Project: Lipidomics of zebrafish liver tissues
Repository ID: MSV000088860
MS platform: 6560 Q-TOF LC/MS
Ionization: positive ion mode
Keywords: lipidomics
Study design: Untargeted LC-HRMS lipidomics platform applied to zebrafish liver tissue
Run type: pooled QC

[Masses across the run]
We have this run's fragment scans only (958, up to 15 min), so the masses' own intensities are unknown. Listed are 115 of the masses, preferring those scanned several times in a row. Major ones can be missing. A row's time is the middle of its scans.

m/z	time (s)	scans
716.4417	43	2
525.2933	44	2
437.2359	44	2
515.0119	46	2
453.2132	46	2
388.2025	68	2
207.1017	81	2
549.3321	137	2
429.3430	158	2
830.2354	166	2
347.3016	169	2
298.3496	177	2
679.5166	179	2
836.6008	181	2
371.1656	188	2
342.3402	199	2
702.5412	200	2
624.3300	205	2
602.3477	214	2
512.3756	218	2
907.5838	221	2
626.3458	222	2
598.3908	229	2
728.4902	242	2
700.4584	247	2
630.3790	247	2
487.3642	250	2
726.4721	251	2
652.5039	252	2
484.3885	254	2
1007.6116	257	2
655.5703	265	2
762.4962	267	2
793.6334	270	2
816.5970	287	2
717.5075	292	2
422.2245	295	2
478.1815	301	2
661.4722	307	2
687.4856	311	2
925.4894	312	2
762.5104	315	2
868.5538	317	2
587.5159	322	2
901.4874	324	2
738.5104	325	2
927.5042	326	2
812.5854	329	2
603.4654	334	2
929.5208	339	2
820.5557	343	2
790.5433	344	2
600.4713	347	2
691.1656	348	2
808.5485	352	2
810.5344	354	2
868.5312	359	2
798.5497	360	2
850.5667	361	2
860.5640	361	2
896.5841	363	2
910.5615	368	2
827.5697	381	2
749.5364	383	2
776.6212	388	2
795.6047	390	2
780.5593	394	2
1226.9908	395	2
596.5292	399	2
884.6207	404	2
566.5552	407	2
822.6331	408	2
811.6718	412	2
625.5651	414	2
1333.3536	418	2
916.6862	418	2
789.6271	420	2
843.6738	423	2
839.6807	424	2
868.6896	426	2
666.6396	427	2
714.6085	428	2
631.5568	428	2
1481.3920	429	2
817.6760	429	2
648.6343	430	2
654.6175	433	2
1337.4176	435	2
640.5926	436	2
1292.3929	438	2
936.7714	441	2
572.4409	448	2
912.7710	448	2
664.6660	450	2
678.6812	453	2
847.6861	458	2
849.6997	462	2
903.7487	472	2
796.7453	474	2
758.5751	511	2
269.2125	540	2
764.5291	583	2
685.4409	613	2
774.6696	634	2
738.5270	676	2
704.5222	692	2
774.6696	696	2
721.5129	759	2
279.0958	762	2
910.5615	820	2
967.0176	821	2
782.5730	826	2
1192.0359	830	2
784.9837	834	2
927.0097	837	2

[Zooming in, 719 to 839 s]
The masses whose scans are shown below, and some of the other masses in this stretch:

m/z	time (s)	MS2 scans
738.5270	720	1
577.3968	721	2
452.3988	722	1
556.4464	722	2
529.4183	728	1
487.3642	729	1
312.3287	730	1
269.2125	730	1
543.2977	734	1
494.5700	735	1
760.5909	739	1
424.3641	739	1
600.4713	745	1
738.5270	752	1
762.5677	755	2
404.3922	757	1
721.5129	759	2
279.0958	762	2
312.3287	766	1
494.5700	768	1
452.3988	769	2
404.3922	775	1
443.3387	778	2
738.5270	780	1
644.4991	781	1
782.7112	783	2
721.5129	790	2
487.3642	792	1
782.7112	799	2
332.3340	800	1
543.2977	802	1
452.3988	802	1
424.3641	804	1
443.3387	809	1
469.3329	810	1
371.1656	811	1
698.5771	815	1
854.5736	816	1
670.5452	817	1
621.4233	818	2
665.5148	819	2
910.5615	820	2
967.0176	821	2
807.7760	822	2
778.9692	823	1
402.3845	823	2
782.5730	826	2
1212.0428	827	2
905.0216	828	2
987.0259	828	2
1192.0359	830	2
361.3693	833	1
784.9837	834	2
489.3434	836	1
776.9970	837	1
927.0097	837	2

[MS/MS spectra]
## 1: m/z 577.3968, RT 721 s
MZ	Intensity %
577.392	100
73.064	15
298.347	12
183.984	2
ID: Best ion formula, uncertain: C28H58NaO10+. Another ion of the same compound would help confirm this.
Peak assignments:
  73.064 C4H9O+
  577.392 C28H58NaO10+ precursor

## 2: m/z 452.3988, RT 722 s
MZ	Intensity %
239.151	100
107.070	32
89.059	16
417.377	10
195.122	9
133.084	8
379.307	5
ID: The ion is C24H54NO6+.

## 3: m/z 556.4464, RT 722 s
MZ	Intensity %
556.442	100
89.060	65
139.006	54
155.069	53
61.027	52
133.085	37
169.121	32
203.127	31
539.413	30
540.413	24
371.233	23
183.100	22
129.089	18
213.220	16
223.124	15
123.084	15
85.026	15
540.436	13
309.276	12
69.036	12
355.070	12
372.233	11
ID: Best ion formula, uncertain: C28H62NO9+.
Peak assignments:
  61.027 C2H5O2+
  89.060 C4H9O2+
  133.085 C6H13O3+
  169.121 C10H17O2+
  203.127 C10H19O4+
  213.220 C14H29O+
  539.413 C28H59O9+
  540.413 C27H58NO9+
  556.442 C28H62NO9+ precursor

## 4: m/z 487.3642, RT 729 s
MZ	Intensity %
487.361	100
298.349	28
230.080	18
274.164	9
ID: Best ion formula, uncertain: C25H52NaO7+. Another ion of the same compound would help confirm this.

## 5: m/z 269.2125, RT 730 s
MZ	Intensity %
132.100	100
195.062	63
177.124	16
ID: Best ion formula, uncertain: C16H29O3+. This scan alone may not settle the call. Much of the strong signal is not assigned to this ion.

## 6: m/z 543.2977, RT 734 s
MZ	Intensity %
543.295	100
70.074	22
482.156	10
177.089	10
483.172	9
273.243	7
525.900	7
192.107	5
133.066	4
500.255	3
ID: The ion is C29H44NaO8+. Another ion of the same compound would help confirm this.

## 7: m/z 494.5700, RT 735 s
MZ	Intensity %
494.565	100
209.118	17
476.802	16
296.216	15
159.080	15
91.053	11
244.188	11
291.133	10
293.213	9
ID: Best ion formula, uncertain: C34H72N+.

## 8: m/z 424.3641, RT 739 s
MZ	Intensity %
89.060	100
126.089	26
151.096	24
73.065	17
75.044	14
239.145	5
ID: Small ions: 89.060 C4H9O2+, 75.044 C3H7O2+. Often a marker: 89.060 (polyethylene glycol unit); isomers are possible. No formula scored well. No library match.

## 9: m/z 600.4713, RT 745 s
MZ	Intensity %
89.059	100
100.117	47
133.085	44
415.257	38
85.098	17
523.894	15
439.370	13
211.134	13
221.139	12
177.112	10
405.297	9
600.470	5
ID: [M+NH4]+ of C30H62O10; a weak lead is Polidocanol, CCCCCCCCCCCCOCCOCCOCCOCCOCCOCCOCCOCCOCCO or something close to it. This scan alone may not settle the call.
Peak assignments:
  89.059 C4H9O2+
  133.085 C6H13O3+
  177.112 C8H17O4+
  211.134 C12H19O3+
  221.139 C10H21O5+
  600.470 C30H66NO10+ precursor

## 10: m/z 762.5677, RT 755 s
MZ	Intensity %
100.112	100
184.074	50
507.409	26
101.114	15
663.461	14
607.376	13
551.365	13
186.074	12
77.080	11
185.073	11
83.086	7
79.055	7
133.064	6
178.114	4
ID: Small ions: 100.112 C6H14N+, 83.086 C6H11+, 79.055 C6H7+. No formula scored well. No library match.

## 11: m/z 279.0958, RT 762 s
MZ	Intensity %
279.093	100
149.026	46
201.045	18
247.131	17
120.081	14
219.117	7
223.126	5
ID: Mass differences fit C6H6 to 201.045. Small ions: 120.081 C8H10N+. Often a marker: 120.081 (phenylalanine immonium); isomers are possible. No formula scored well. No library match.

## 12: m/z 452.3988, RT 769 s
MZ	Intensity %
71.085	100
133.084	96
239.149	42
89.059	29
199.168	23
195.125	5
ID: Likely formula C24H50O6 ([M+NH4]+, ion C24H54NO6+).
Peak assignments:
  71.085 C5H11+
  199.168 C12H23O2+
  239.149 C10H23O6+

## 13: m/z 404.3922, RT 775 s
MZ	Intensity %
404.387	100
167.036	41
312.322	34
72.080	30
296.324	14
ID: Best ion formula, uncertain: C27H50NO+.

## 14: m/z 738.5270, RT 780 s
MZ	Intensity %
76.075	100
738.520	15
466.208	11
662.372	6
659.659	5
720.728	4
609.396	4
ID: Best ion formula, uncertain: C50H69NNaO2+. This scan alone may not settle the call.
Peak assignments:
  76.075 C3H10NO+
  738.520 C50H69NNaO2+ precursor

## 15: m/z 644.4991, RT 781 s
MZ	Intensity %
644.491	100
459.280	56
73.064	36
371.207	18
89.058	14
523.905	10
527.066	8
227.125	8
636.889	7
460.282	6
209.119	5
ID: Best ion formula, uncertain: C32H70NO11+.
Possible structures for C32H66O11 [M+NH4]+ (probability):
  CCCCCCCCCCCCOCCOCCOCCOCCOCCOCCOCCOCCOCCOCCO: 43%
  something else: 57%
Peak assignments:
  73.064 C4H9O+
  459.280 C20H43O11+
  644.491 C32H70NO11+ precursor

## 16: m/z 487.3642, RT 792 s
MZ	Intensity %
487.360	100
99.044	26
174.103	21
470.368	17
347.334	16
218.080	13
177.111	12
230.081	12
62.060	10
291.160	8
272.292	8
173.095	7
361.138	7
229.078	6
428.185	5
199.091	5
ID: Best ion formula, uncertain: C25H52NaO7+. Another ion of the same compound would help confirm this.

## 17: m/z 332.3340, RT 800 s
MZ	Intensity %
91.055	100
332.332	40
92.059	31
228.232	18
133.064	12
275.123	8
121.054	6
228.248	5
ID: Best ion formula, uncertain: C23H42N+. Class: Benzene and substituted derivatives.
Peak assignments:
  91.055 C7H7+
  332.332 C23H42N+ precursor

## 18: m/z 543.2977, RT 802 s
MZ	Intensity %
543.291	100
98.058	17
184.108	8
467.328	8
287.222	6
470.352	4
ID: Best ion formula, uncertain: C29H44NaO8+. Another ion of the same compound would help confirm this.

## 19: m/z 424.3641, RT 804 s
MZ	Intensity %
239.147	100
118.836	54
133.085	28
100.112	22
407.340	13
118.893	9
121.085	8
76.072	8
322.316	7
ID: Small ions: 121.085 C5H13O3+, 100.112 C6H14N+. No formula scored well. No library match.

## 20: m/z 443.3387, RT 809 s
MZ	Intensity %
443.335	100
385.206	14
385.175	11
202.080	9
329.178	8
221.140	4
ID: Best ion formula, uncertain: C23H48NaO6+. Another ion of the same compound would help confirm this.

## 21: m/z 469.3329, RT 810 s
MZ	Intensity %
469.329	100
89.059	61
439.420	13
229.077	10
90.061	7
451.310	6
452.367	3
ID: Small ions: 89.059 C4H9O2+. Often a marker: 89.059 (polyethylene glycol unit); isomers are possible. Formula candidates: C23H50O7P+, score 0.11. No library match.

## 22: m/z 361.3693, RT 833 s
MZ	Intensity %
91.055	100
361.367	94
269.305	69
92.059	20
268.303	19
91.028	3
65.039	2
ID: Best ion formula, uncertain: C25H46N+. What was isolated is the M+1 isotope of that ion.

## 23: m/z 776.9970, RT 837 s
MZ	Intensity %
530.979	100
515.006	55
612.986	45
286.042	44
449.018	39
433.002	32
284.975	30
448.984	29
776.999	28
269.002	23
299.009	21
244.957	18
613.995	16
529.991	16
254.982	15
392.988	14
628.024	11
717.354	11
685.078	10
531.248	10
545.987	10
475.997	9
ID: Reads as salt cluster ion (C16H27O20PNa9+). This scan alone may not settle the call.

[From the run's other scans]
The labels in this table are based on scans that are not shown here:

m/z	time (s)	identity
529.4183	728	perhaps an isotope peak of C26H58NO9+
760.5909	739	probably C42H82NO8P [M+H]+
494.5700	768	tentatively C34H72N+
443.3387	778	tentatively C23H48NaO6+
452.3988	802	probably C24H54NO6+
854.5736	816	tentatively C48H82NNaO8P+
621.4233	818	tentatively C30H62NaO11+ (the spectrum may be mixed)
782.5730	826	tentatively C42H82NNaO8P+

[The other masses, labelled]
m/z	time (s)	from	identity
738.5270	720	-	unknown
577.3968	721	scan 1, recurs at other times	tentatively C28H58NaO10+ (perhaps background, or a peak's tail)
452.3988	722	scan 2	probably C24H54NO6+
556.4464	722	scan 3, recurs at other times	tentatively C28H62NO9+ (perhaps background, or a peak's tail)
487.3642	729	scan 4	tentatively C25H52NaO7+
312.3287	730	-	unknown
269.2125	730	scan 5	tentatively C16H29O3+ (the spectrum may be mixed)
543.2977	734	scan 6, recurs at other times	probably C29H44NaO8+ (perhaps background, or a peak's tail)
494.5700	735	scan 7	tentatively C34H72N+
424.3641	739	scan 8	unknown
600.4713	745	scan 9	tentatively Polidocanol or an isomer, C30H62O10 [M+NH4]+, usually a lab contaminant
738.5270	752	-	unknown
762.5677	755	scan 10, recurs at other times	unknown (perhaps background, or a peak's tail)
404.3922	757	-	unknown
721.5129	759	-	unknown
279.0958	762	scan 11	unknown
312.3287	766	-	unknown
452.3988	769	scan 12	probably C24H50O6 [M+NH4]+
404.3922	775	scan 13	tentatively C27H50NO+
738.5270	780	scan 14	tentatively C50H69NNaO2+
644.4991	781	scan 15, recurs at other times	tentatively C32H70NO11+ (perhaps background, or a peak's tail)
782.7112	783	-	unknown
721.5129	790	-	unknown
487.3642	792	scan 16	tentatively C25H52NaO7+
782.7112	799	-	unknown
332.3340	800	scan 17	tentatively C23H42N+
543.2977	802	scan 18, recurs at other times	tentatively C29H44NaO8+ (perhaps background, or a peak's tail)
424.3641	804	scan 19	unknown
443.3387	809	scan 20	tentatively C23H48NaO6+
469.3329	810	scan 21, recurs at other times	unknown (perhaps background, or a peak's tail)
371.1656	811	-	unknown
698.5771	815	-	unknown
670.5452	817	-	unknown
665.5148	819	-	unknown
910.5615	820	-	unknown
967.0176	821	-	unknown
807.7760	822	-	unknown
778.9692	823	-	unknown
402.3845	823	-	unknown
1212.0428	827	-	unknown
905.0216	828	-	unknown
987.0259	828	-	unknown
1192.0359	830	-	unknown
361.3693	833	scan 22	perhaps an isotope peak of C25H46N+
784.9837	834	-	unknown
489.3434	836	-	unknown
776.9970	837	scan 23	probably a salt cluster ion
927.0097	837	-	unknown